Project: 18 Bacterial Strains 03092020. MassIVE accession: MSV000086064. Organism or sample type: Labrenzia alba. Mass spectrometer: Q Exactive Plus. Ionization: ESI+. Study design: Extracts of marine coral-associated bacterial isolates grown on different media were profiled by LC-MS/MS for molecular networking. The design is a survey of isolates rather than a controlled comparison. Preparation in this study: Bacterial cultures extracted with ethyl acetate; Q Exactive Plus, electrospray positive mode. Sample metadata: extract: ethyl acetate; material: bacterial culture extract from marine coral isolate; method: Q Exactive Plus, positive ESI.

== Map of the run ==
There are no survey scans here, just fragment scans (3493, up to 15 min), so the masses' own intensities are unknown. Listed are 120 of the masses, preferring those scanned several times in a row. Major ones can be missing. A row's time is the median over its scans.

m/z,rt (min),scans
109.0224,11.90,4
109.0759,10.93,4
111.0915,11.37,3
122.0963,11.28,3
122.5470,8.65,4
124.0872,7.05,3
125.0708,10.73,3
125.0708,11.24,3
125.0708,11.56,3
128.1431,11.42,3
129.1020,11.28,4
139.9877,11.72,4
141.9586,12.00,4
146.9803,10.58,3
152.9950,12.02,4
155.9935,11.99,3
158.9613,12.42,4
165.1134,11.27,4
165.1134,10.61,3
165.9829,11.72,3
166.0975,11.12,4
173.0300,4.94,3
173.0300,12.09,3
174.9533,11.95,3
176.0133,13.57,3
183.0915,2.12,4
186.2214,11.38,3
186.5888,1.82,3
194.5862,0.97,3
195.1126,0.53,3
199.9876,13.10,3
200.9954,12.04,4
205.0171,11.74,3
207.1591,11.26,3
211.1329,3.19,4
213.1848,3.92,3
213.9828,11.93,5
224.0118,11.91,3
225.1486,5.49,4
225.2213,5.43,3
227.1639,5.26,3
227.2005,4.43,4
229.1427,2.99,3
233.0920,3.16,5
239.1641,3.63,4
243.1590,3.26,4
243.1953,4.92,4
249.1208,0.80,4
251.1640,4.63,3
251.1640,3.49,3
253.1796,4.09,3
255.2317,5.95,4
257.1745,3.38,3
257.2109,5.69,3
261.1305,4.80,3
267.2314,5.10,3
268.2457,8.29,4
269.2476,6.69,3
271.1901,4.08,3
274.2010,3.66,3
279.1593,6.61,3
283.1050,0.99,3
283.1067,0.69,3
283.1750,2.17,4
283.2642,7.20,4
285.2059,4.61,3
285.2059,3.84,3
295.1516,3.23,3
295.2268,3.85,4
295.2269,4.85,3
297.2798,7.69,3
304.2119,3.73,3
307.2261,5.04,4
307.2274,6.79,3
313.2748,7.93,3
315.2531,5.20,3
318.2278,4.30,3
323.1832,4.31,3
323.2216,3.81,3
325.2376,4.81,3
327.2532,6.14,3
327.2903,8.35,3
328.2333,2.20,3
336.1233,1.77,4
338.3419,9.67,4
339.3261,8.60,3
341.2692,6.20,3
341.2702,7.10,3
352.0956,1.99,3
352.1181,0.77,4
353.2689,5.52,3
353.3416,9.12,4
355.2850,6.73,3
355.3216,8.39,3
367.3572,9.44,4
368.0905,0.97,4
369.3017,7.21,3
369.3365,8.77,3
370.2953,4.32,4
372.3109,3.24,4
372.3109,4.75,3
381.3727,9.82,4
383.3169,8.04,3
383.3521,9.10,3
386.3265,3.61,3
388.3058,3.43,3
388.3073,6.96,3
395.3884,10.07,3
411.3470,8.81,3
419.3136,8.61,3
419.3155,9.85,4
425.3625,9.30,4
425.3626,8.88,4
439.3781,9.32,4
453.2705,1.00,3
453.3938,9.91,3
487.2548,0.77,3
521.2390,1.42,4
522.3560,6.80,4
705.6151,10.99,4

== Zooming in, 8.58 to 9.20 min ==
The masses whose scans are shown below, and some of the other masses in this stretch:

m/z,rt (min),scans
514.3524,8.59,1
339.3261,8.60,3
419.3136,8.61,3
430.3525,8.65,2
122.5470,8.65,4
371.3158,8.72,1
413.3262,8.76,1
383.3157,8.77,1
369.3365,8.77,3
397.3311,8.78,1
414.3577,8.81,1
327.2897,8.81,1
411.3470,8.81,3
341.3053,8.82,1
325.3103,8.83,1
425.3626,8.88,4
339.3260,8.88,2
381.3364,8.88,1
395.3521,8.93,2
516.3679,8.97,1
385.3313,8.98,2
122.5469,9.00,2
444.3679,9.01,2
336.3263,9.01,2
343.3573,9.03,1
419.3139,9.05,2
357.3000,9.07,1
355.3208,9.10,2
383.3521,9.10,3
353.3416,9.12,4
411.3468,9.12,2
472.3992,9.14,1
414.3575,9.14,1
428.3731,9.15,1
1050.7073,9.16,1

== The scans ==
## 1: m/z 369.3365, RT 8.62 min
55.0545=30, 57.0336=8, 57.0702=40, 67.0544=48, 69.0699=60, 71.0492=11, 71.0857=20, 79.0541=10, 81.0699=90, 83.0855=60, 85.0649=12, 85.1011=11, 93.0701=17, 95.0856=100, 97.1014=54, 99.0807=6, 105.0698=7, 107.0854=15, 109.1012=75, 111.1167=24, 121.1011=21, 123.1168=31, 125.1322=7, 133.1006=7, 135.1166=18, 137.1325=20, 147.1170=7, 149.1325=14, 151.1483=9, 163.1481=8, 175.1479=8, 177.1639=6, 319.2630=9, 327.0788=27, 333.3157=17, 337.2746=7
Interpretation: The ion is C23H45O3+.
Fragment ions:
  m/z 333.3157 C23H41O+ (loss of 2 H2O)
  m/z 177.1639 C13H21+
  m/z 175.1479 C13H19+
  m/z 163.1481 C12H19+
  m/z 151.1483 C11H19+
  m/z 149.1325 C11H17+
  m/z 147.1170 C11H15+
  m/z 137.1325 C10H17+
  m/z 135.1166 C10H15+
  m/z 133.1006 C10H13+
  m/z 125.1322 C9H17+
  m/z 123.1168 C9H15+
  m/z 111.1167 C8H15+
  m/z 109.1012 C8H13+
  m/z 107.0854 C8H11+
  m/z 105.0698 C8H9+
  m/z 99.0807 C6H11O+
  m/z 97.1014 C7H13+
  m/z 95.0856 C7H11+
  m/z 93.0701 C7H9+
  m/z 85.1011 C6H13+
  m/z 85.0649 C5H9O+
  m/z 83.0855 C6H11+
  m/z 81.0699 C6H9+
  m/z 79.0541 C6H7+
  m/z 71.0857 C5H11+
  m/z 71.0492 C4H7O+
  m/z 69.0699 C5H9+
  m/z 67.0544 C5H7+
  m/z 57.0702 C4H9+
  m/z 57.0336 C3H5O+
  m/z 55.0545 C4H7+

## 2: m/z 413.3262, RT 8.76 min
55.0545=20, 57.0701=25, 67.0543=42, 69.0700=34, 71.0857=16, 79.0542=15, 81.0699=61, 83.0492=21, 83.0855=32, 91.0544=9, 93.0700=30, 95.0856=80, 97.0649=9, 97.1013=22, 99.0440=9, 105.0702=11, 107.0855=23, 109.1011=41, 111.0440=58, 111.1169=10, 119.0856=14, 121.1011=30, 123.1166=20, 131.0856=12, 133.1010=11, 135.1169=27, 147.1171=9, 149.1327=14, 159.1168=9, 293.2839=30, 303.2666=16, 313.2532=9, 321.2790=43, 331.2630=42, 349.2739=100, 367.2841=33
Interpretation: C24H45O5+; most likely C24H44O5 as [M+H]+. No structure assigned.
Fragment ions:
  m/z 367.2841 C22H39O4+ (loss of C2H6O)
  m/z 349.2739 C22H37O3+
  m/z 331.2630 C22H35O2+
  m/z 321.2790 C21H37O2+ (loss of C3H8O3)
  m/z 313.2532 C22H33O+
  m/z 293.2839 C20H37O+
  m/z 159.1168 C12H15+
  m/z 149.1327 C11H17+
  m/z 147.1171 C11H15+
  m/z 135.1169 C10H15+
  m/z 133.1010 C10H13+
  m/z 131.0856 C10H11+
  m/z 123.1166 C9H15+
  m/z 119.0856 C9H11+
  m/z 111.1169 C8H15+
  m/z 111.0440 C6H7O2+
  m/z 109.1011 C8H13+
  m/z 107.0855 C8H11+
  m/z 105.0702 C8H9+
  m/z 99.0440 C5H7O2+
  m/z 97.1013 C7H13+
  m/z 97.0649 C6H9O+
  m/z 95.0856 C7H11+
  m/z 93.0700 C7H9+
  m/z 91.0544 C7H7+
  m/z 83.0855 C6H11+
  m/z 83.0492 C5H7O+
  m/z 81.0699 C6H9+
  m/z 79.0542 C6H7+
  m/z 71.0857 C5H11+
  m/z 69.0700 C5H9+
  m/z 67.0543 C5H7+
  m/z 57.0701 C4H9+
  m/z 55.0545 C4H7+
Possible structures for C24H44O5 [M+H]+ (probability):
  0.28 CCCCCCCCCCCCCCCCC1(OC)C=CC(CC(=O)OC)OO1
  0.72 other

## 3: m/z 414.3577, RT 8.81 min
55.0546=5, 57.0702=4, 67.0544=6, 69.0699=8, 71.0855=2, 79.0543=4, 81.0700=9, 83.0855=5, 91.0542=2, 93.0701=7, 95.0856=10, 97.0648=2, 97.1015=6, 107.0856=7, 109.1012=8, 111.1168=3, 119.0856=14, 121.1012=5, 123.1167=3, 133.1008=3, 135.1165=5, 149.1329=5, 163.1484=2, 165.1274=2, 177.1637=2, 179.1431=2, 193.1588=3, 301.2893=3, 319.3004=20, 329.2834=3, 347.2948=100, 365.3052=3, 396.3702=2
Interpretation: The ion is C24H48NO4+.
Fragment ions:
  m/z 347.2948 C23H39O2+
  m/z 319.3004 C22H39O+
  m/z 149.1329 C11H17+
  m/z 135.1165 C10H15+
  m/z 119.0856 C9H11+
  m/z 109.1012 C8H13+
  m/z 107.0856 C8H11+
  m/z 97.1015 C7H13+
  m/z 95.0856 C7H11+
  m/z 93.0701 C7H9+
  m/z 83.0855 C6H11+
  m/z 81.0700 C6H9+
  m/z 69.0699 C5H9+
  m/z 67.0544 C5H7+
  m/z 57.0702 C4H9+
  m/z 55.0546 C4H7+

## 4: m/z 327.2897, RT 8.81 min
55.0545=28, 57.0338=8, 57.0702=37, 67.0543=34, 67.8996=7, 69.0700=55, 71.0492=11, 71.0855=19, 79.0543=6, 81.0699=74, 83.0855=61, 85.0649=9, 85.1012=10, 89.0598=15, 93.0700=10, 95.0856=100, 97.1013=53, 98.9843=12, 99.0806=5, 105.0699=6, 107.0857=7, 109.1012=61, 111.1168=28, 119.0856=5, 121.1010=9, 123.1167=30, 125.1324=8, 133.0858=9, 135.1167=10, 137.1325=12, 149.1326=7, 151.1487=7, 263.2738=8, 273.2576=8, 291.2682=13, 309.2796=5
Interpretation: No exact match. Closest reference: MG 18:1 ([M+H-H2O]+ 339.2894), shifted by -12.0000 (-C). Ion formula C20H39O3+. The scaffold is a hypothesis.
Fragment ions:
  m/z 309.2796 C20H37O2+ (loss of H2O)
  m/z 151.1487 C11H19+
  m/z 149.1326 C11H17+
  m/z 137.1325 C10H17+
  m/z 135.1167 C10H15+
  m/z 125.1324 C9H17+
  m/z 123.1167 C9H15+
  m/z 111.1168 C8H15+
  m/z 109.1012 C8H13+
  m/z 107.0857 C8H11+
  m/z 105.0699 C8H9+
  m/z 99.0806 C6H11O+
  m/z 97.1013 C7H13+
  m/z 95.0856 C7H11+
  m/z 93.0700 C7H9+
  m/z 85.1012 C6H13+
  m/z 85.0649 C5H9O+
  m/z 83.0855 C6H11+
  m/z 81.0699 C6H9+
  m/z 79.0543 C6H7+
  m/z 71.0855 C5H11+
  m/z 71.0492 C4H7O+
  m/z 69.0700 C5H9+
  m/z 67.0543 C5H7+
  m/z 57.0702 C4H9+
  m/z 57.0338 C3H5O+
  m/z 55.0545 C4H7+

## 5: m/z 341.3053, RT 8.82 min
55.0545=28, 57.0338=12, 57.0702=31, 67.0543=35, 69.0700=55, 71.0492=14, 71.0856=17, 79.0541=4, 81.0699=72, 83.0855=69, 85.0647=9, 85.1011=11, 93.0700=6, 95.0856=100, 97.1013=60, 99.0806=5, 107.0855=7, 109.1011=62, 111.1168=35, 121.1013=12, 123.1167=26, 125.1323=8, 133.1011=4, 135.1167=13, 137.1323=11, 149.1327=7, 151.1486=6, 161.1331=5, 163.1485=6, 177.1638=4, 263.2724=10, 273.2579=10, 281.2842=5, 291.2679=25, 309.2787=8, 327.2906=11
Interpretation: The ion is C21H41O3+.
Fragment ions:
  m/z 327.2906 C20H39O3+ (loss of CH2)
  m/z 309.2787 C20H37O2+ (loss of CH4O)
  m/z 291.2679 C20H35O+
  m/z 281.2842 C19H37O+ (loss of C2H4O2)
  m/z 273.2579 C20H33+
  m/z 263.2724 C19H35+ (loss of C2H6O3)
  m/z 177.1638 C13H21+
  m/z 163.1485 C12H19+
  m/z 161.1331 C12H17+
  m/z 151.1486 C11H19+
  m/z 149.1327 C11H17+
  m/z 137.1323 C10H17+
  m/z 135.1167 C10H15+
  m/z 133.1011 C10H13+
  m/z 125.1323 C9H17+
  m/z 123.1167 C9H15+
  m/z 111.1168 C8H15+
  m/z 109.1011 C8H13+
  m/z 107.0855 C8H11+
  m/z 99.0806 C6H11O+
  m/z 97.1013 C7H13+
  m/z 95.0856 C7H11+
  m/z 93.0700 C7H9+
  m/z 85.1011 C6H13+
  m/z 85.0647 C5H9O+
  m/z 83.0855 C6H11+
  m/z 81.0699 C6H9+
  m/z 79.0541 C6H7+
  m/z 71.0856 C5H11+
  m/z 71.0492 C4H7O+
  m/z 69.0700 C5H9+
  m/z 67.0543 C5H7+
  m/z 57.0702 C4H9+
  m/z 57.0338 C3H5O+
  m/z 55.0545 C4H7+

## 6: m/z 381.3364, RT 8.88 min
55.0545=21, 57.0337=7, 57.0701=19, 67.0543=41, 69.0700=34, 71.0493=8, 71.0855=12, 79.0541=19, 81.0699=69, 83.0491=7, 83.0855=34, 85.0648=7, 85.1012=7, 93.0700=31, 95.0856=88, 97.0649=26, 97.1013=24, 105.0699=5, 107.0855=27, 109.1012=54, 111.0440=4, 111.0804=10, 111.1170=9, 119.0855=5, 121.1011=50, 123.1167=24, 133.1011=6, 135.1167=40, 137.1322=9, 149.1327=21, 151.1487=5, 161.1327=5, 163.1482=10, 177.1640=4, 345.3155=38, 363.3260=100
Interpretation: Level 3: related to FA 18:2;O, with +C6H12 (+84.0939 Da). That gives C24H44O3 ([M+H]+). Suggests C6H12 more (longer chain). The formula is firmer than the structure.
Fragment ions:
  m/z 363.3260 C24H43O2+ (loss of H2O)
  m/z 345.3155 C24H41O+ (loss of 2 H2O)
  m/z 177.1640 C13H21+
  m/z 163.1482 C12H19+
  m/z 161.1327 C12H17+
  m/z 151.1487 C11H19+
  m/z 149.1327 C11H17+
  m/z 137.1322 C10H17+
  m/z 135.1167 C10H15+
  m/z 133.1011 C10H13+
  m/z 123.1167 C9H15+
  m/z 119.0855 C9H11+
  m/z 111.1170 C8H15+
  m/z 111.0804 C7H11O+
  m/z 109.1012 C8H13+
  m/z 107.0855 C8H11+
  m/z 105.0699 C8H9+
  m/z 97.1013 C7H13+
  m/z 97.0649 C6H9O+
  m/z 95.0856 C7H11+
  m/z 93.0700 C7H9+
  m/z 85.1012 C6H13+
  m/z 85.0648 C5H9O+
  m/z 83.0855 C6H11+
  m/z 83.0491 C5H7O+
  m/z 81.0699 C6H9+
  m/z 79.0541 C6H7+
  m/z 71.0855 C5H11+
  m/z 71.0493 C4H7O+
  m/z 69.0700 C5H9+
  m/z 67.0543 C5H7+
  m/z 57.0701 C4H9+
  m/z 55.0545 C4H7+

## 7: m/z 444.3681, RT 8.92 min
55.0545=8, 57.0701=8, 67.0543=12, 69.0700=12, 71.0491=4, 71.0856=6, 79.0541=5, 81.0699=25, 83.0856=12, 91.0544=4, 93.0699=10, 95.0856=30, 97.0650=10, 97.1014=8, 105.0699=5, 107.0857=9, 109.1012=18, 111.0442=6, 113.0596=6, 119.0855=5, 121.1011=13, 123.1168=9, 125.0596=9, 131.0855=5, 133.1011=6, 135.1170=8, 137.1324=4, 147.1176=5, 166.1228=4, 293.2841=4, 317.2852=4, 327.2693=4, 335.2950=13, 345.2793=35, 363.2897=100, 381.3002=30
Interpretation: The ion is C25H50NO5+.
Fragment ions:
  m/z 381.3002 C23H41O4+
  m/z 363.2897 C23H39O3+
  m/z 345.2793 C23H37O2+
  m/z 335.2950 C22H39O2+
  m/z 327.2693 C23H35O+
  m/z 317.2852 C22H37O+
  m/z 293.2841 C20H37O+
  m/z 166.1228 C10H16NO+
  m/z 147.1176 C11H15+
  m/z 137.1324 C10H17+
  m/z 135.1170 C10H15+
  m/z 133.1011 C10H13+
  m/z 131.0855 C10H11+
  m/z 125.0596 C7H9O2+
  m/z 123.1168 C9H15+
  m/z 119.0855 C9H11+
  m/z 113.0596 C6H9O2+
  m/z 111.0442 C6H7O2+
  m/z 109.1012 C8H13+
  m/z 107.0857 C8H11+
  m/z 105.0699 C8H9+
  m/z 97.1014 C7H13+
  m/z 97.0650 C6H9O+
  m/z 95.0856 C7H11+
  m/z 93.0699 C7H9+
  m/z 91.0544 C7H7+
  m/z 83.0856 C6H11+
  m/z 81.0699 C6H9+
  m/z 79.0541 C6H7+
  m/z 71.0856 C5H11+
  m/z 69.0700 C5H9+
  m/z 67.0543 C5H7+
  m/z 57.0701 C4H9+
  m/z 55.0545 C4H7+

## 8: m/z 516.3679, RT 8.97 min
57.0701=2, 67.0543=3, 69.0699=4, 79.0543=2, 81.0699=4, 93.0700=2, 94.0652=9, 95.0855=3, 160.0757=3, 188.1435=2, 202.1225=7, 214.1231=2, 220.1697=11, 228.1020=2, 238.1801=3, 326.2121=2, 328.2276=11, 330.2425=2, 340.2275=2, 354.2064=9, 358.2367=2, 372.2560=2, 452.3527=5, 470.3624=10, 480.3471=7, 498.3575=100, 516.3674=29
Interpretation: The ion is C31H50NO5+.
Fragment ions:
  m/z 516.3674 C31H50NO5+ (precursor)
  m/z 498.3575 C31H48NO4+ (loss of H2O)
  m/z 480.3471 C31H46NO3+ (loss of 2 H2O)
  m/z 470.3624 C30H48NO3+ (loss of CH2O2)
  m/z 452.3527 C30H46NO2+ (loss of CH2O2 + H2O)
  m/z 328.2276 C21H30NO2+
  m/z 220.1697 C14H22NO+
  m/z 202.1225 C13H16NO+
  m/z 94.0652 C6H8N+
  m/z 69.0699 C5H9+

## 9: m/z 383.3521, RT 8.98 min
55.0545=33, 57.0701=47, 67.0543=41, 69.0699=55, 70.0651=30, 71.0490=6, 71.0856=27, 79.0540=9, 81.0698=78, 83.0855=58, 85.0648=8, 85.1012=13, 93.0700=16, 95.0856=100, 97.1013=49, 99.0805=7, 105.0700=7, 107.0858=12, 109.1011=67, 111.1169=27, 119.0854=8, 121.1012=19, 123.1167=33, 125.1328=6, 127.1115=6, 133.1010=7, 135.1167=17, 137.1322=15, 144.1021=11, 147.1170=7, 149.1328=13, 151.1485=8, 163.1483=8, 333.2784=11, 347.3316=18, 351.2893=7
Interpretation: Formula only (level 4): ion C24H47O3+; adduct uncertain.
Fragment ions:
  m/z 347.3316 C24H43O+ (loss of 2 H2O)
  m/z 163.1483 C12H19+
  m/z 151.1485 C11H19+
  m/z 149.1328 C11H17+
  m/z 147.1170 C11H15+
  m/z 137.1322 C10H17+
  m/z 135.1167 C10H15+
  m/z 133.1010 C10H13+
  m/z 127.1115 C8H15O+
  m/z 125.1328 C9H17+
  m/z 123.1167 C9H15+
  m/z 119.0854 C9H11+
  m/z 111.1169 C8H15+
  m/z 109.1011 C8H13+
  m/z 107.0858 C8H11+
  m/z 105.0700 C8H9+
  m/z 99.0805 C6H11O+
  m/z 97.1013 C7H13+
  m/z 95.0856 C7H11+
  m/z 93.0700 C7H9+
  m/z 85.1012 C6H13+
  m/z 85.0648 C5H9O+
  m/z 83.0855 C6H11+
  m/z 81.0698 C6H9+
  m/z 79.0540 C6H7+
  m/z 71.0856 C5H11+
  m/z 71.0490 C4H7O+
  m/z 69.0699 C5H9+
  m/z 67.0543 C5H7+
  m/z 57.0701 C4H9+
  m/z 55.0545 C4H7+

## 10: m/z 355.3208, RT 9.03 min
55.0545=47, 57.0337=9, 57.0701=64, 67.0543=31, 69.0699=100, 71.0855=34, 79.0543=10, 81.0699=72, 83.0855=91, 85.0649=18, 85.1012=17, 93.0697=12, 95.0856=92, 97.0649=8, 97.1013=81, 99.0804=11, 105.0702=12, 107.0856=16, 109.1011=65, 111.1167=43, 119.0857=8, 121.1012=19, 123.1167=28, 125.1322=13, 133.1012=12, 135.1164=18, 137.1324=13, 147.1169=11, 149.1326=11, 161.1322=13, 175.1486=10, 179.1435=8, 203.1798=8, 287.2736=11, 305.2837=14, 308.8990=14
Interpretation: The ion is C22H43O3+.
Fragment ions:
  m/z 305.2837 C21H37O+
  m/z 287.2736 C21H35+
  m/z 179.1435 C12H19O+
  m/z 175.1486 C13H19+
  m/z 161.1322 C12H17+
  m/z 149.1326 C11H17+
  m/z 147.1169 C11H15+
  m/z 137.1324 C10H17+
  m/z 135.1164 C10H15+
  m/z 133.1012 C10H13+
  m/z 125.1322 C9H17+
  m/z 123.1167 C9H15+
  m/z 119.0857 C9H11+
  m/z 111.1167 C8H15+
  m/z 109.1011 C8H13+
  m/z 107.0856 C8H11+
  m/z 105.0702 C8H9+
  m/z 99.0804 C6H11O+
  m/z 97.1013 C7H13+
  m/z 97.0649 C6H9O+
  m/z 95.0856 C7H11+
  m/z 93.0697 C7H9+
  m/z 85.1012 C6H13+
  m/z 85.0649 C5H9O+
  m/z 83.0855 C6H11+
  m/z 81.0699 C6H9+
  m/z 79.0543 C6H7+
  m/z 71.0855 C5H11+
  m/z 69.0699 C5H9+
  m/z 67.0543 C5H7+
  m/z 57.0701 C4H9+
  m/z 57.0337 C3H5O+
  m/z 55.0545 C4H7+

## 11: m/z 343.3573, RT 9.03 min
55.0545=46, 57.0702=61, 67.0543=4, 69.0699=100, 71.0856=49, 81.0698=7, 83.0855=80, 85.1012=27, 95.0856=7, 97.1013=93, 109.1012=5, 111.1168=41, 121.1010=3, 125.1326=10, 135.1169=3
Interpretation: C22H47O2+; most likely C22H46O2 as [M+H]+. No structure assigned.
Fragment ions:
  m/z 125.1326 C9H17+
  m/z 111.1168 C8H15+
  m/z 109.1012 C8H13+
  m/z 97.1013 C7H13+
  m/z 95.0856 C7H11+
  m/z 85.1012 C6H13+
  m/z 83.0855 C6H11+
  m/z 81.0698 C6H9+
  m/z 71.0856 C5H11+
  m/z 69.0699 C5H9+
  m/z 57.0702 C4H9+
  m/z 55.0545 C4H7+
Possible structures for C22H46O2 [M+H]+ (probability):
  0.06 1,22-Docosanediol, OCCCCCCCCCCCCCCCCCCCCCCO
  0.05 docosane-1,13-diol, CCCCCCCCCC(O)CCCCCCCCCCCCO
  0.03 CC(O)CCCCCCCCCCCCCCCCCCCCO (in silico)
  0.03 CCCCCCCCCCC(O)CCCCCCCCCCCO (in silico)
  0.83 other

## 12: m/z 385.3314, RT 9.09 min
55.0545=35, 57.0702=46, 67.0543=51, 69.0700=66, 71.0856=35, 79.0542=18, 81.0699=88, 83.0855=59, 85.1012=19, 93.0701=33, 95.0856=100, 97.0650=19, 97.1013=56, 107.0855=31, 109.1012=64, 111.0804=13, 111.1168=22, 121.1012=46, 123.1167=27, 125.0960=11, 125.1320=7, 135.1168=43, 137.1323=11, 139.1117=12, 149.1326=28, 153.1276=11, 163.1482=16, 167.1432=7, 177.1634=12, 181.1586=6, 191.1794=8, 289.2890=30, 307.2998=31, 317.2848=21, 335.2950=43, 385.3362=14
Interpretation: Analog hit: Methyl 12-hydroxyoctadecanoate | CCCCCCC(O)CCCCCCCCCCC(=O)OC | [M+H]+ | delta +70.0419 | +C4H6O. Likely C23H44O4, observed as [M+H]+.
Fragment ions:
  m/z 335.2950 C22H39O2+
  m/z 317.2848 C22H37O+
  m/z 191.1794 C14H23+
  m/z 181.1586 C12H21O+
  m/z 177.1634 C13H21+
  m/z 167.1432 C11H19O+
  m/z 163.1482 C12H19+
  m/z 153.1276 C10H17O+
  m/z 149.1326 C11H17+
  m/z 139.1117 C9H15O+
  m/z 137.1323 C10H17+
  m/z 135.1168 C10H15+
  m/z 125.1320 C9H17+
  m/z 125.0960 C8H13O+
  m/z 123.1167 C9H15+
  m/z 111.1168 C8H15+
  m/z 111.0804 C7H11O+
  m/z 109.1012 C8H13+
  m/z 107.0855 C8H11+
  m/z 97.1013 C7H13+
  m/z 97.0650 C6H9O+
  m/z 95.0856 C7H11+
  m/z 93.0701 C7H9+
  m/z 85.1012 C6H13+
  m/z 83.0855 C6H11+
  m/z 81.0699 C6H9+
  m/z 79.0542 C6H7+
  m/z 71.0856 C5H11+
  m/z 69.0700 C5H9+
  m/z 67.0543 C5H7+
  m/z 57.0702 C4H9+
  m/z 55.0545 C4H7+

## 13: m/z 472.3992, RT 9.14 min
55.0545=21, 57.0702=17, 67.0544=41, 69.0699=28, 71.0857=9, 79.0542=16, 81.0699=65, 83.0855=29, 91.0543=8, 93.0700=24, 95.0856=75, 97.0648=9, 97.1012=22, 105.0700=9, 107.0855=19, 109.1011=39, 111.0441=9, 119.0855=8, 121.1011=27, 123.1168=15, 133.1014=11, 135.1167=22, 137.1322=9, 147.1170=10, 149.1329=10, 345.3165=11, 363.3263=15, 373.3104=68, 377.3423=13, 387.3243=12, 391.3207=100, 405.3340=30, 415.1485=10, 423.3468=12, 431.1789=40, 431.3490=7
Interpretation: C27H54NO5+; most likely C27H50O5 as [M+NH4]+. No structure assigned.
Fragment ions:
  m/z 423.3468 C26H47O4+
  m/z 391.3207 C25H43O3+
  m/z 387.3243 C26H43O2+
  m/z 377.3423 C25H45O2+
  m/z 373.3104 C25H41O2+
  m/z 363.3263 C24H43O2+
  m/z 345.3165 C24H41O+
  m/z 149.1329 C11H17+
  m/z 147.1170 C11H15+
  m/z 137.1322 C10H17+
  m/z 135.1167 C10H15+
  m/z 133.1014 C10H13+
  m/z 123.1168 C9H15+
  m/z 119.0855 C9H11+
  m/z 111.0441 C6H7O2+
  m/z 109.1011 C8H13+
  m/z 107.0855 C8H11+
  m/z 105.0700 C8H9+
  m/z 97.1012 C7H13+
  m/z 97.0648 C6H9O+
  m/z 95.0856 C7H11+
  m/z 93.0700 C7H9+
  m/z 91.0543 C7H7+
  m/z 83.0855 C6H11+
  m/z 81.0699 C6H9+
  m/z 79.0542 C6H7+
  m/z 71.0857 C5H11+
  m/z 69.0699 C5H9+
  m/z 67.0544 C5H7+
  m/z 57.0702 C4H9+
  m/z 55.0545 C4H7+

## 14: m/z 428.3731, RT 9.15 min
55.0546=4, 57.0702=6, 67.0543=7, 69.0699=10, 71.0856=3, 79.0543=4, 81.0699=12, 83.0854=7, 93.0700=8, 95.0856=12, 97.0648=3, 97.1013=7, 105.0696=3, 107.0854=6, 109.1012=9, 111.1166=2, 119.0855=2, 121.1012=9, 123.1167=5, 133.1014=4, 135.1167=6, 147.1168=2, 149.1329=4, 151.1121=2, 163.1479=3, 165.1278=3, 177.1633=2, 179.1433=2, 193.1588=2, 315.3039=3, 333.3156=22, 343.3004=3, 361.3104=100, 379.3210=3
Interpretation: The ion is C25H50NO4+.
Fragment ions:
  m/z 361.3104 C24H41O2+
  m/z 333.3156 C23H41O+
  m/z 135.1167 C10H15+
  m/z 123.1167 C9H15+
  m/z 109.1012 C8H13+
  m/z 107.0854 C8H11+
  m/z 97.1013 C7H13+
  m/z 95.0856 C7H11+
  m/z 93.0700 C7H9+
  m/z 83.0854 C6H11+
  m/z 81.0699 C6H9+
  m/z 69.0699 C5H9+
  m/z 67.0543 C5H7+
  m/z 57.0702 C4H9+
  m/z 55.0546 C4H7+

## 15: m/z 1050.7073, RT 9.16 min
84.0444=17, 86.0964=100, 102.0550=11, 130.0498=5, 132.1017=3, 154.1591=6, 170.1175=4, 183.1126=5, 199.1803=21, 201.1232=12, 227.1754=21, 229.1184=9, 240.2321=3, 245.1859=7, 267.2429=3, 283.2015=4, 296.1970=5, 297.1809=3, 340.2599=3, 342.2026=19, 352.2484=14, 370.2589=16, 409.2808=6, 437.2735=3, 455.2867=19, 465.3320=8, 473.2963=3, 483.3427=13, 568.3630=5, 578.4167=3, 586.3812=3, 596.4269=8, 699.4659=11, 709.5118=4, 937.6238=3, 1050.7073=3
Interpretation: C54H96N7O13+; most likely C54H95N7O13 as [M+H]+. No structure assigned. Likely class: Peptidomimetics.
Fragment ions:
  m/z 1050.7073 C54H96N7O13+ (precursor)
  m/z 296.1970 C15H26N3O3+
  m/z 283.2015 C15H27N2O3+
  m/z 245.1859 C12H25N2O3+
  m/z 229.1184 C10H17N2O4+
  m/z 227.1754 C12H23N2O2+
  m/z 201.1232 C9H17N2O3+
  m/z 199.1803 C11H23N2O+
  m/z 183.1126 C9H15N2O2+
  m/z 170.1175 C9H16NO2+
  m/z 154.1591 C10H20N+
  m/z 130.0498 C5H8NO3+
  m/z 102.0550 C4H8NO2+
  m/z 86.0964 C5H12N+
  m/z 84.0444 C4H6NO+
Possible structures for C54H95N7O13 [M+H]+ (probability):
  0.19 CC(C)CCCCCCCCCC1CC(=O)NC(CCC(=O)O)C(=O)NC(CC(C)C)C(=O)NC(CC(C)C)C(=O)NC(CC(C)C)C(=O)NC(CC(=O)O)C(=O)NC(CC(C)C)C(=O)NC(CC(C)C)C(=O)O1 (in silico)
  0.03 [Ile4,7]Surfactin, CCCCCCCCCCCCC1CC(=O)NC(CCC(=O)O)C(=O)NC(CC(C)C)C(=O)NC(CC(C)C)C(=O)NC(C(C)CC)C(=O)NC(CC(=O)O)C(=O)NC(CC(C)C)C(=O)NC(C(C)CC)C(=O)O1
  0.78 other

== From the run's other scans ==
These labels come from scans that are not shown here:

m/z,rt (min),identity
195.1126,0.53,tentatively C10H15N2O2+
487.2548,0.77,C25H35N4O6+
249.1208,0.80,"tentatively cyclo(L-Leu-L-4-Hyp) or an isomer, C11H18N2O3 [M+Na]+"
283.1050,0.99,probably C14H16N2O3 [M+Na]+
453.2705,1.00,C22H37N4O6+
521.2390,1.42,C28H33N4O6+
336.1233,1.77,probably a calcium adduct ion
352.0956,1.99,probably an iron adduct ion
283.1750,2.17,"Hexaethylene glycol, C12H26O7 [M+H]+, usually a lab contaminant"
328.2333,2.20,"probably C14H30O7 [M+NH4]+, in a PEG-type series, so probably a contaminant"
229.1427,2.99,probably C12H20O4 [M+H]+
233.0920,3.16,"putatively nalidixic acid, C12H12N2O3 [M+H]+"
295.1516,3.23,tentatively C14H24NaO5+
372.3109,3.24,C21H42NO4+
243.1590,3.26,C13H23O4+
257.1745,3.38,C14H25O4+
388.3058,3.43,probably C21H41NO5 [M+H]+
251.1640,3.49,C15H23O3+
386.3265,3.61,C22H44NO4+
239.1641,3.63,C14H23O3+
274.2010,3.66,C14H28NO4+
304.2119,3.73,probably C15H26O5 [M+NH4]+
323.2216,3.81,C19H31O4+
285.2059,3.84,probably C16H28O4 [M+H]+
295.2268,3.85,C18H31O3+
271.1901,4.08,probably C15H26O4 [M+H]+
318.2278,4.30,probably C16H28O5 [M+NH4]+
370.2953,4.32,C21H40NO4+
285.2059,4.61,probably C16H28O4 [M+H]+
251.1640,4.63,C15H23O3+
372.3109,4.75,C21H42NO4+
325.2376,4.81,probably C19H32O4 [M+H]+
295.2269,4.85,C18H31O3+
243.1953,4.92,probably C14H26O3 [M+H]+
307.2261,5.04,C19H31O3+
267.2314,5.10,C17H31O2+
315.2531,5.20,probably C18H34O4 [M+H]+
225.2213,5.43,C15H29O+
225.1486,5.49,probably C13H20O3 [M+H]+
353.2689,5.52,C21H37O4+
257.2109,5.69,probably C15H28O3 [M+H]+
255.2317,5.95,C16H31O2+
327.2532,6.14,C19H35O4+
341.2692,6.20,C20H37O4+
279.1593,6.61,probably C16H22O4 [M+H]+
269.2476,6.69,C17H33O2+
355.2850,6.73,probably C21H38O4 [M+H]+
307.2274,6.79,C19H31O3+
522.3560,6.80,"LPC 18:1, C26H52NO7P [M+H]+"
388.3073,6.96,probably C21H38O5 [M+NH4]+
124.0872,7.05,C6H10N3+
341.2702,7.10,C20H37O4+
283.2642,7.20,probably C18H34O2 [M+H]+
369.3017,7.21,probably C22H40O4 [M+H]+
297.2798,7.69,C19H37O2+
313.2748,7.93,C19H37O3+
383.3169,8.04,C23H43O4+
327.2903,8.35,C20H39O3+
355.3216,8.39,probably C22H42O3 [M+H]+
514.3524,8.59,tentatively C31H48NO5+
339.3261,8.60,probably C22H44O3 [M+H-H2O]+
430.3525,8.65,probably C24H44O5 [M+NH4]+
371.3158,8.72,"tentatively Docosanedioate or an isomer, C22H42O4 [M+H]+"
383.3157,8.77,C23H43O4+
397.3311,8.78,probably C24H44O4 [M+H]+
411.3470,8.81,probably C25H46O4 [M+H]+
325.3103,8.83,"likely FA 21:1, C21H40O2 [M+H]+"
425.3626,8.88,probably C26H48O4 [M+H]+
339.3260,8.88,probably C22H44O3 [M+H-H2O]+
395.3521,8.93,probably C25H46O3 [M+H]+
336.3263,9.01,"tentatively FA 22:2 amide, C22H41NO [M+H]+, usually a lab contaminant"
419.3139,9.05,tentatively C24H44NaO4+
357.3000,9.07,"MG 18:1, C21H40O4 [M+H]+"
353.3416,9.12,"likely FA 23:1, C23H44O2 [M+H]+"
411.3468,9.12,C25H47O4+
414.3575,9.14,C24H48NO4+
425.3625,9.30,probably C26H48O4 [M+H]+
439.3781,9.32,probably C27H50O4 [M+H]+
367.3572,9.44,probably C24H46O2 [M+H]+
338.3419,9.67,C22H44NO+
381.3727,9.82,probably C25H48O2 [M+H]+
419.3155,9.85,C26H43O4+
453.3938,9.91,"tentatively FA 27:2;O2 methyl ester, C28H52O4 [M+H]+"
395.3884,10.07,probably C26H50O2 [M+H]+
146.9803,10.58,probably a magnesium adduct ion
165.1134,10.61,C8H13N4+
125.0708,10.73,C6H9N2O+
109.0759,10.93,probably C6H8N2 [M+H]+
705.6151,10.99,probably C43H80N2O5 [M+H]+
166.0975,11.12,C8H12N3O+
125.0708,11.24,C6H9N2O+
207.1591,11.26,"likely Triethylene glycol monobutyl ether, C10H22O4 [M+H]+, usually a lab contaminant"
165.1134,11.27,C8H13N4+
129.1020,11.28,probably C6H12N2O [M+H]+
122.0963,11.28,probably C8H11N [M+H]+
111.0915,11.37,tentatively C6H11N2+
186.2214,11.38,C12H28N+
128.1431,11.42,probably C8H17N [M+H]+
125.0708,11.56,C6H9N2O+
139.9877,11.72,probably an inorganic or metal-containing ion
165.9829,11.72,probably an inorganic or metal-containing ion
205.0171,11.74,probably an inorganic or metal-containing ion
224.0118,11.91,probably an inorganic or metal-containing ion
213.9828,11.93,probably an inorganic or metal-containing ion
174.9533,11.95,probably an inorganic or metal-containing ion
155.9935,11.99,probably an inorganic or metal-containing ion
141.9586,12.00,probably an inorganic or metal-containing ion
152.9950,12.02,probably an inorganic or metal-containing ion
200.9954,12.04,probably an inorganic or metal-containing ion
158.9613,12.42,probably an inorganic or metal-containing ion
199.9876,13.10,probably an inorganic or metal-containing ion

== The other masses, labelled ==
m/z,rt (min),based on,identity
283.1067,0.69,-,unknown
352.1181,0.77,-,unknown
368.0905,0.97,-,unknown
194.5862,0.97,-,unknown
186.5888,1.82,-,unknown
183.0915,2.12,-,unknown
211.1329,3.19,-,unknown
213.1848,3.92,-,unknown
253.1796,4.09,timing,probably [M+H-H2O]+ of the molecule that gives 271.1901 (C15H26O4)
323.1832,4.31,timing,probably [M+Na]+ of the molecule that gives 318.2278 (C16H28O5)
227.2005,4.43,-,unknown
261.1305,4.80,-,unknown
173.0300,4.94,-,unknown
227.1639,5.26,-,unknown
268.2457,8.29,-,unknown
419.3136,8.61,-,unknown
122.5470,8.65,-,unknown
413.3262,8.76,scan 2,probably C24H44O5 [M+H]+
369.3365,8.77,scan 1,C23H45O3+
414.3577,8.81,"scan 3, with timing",probably [M+NH4]+ of the molecule that gives 397.3311 (C24H44O4)
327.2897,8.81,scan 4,C20H39O3+
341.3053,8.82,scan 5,C21H41O3+
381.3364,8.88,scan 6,probably C24H44O3 [M+H]+
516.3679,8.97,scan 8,C31H50NO5+
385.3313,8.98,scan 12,probably C23H44O4 [M+H]+
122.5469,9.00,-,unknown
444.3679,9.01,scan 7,C25H50NO5+
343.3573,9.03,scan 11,probably C22H46O2 [M+H]+
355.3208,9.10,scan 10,C22H43O3+
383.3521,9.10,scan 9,C24H47O3+
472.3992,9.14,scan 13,probably C27H50O5 [M+NH4]+
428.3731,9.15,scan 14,C25H50NO4+
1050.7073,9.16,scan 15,probably C54H95N7O13 [M+H]+
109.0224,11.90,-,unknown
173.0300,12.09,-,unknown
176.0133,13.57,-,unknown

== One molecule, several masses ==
- At 4.08 min, 2 masses probably come from one molecule, C15H26O4: 271.1901 [M+H]+ and 253.1796 [M+H-H2O]+.
- At 4.30 min, 2 masses probably come from one molecule, C16H28O5: 318.2278 [M+NH4]+ and 323.1832 [M+Na]+.
- At 8.78 min, 2 masses probably come from one molecule, C24H44O4: 397.3311 [M+H]+ and 414.3577 [M+NH4]+.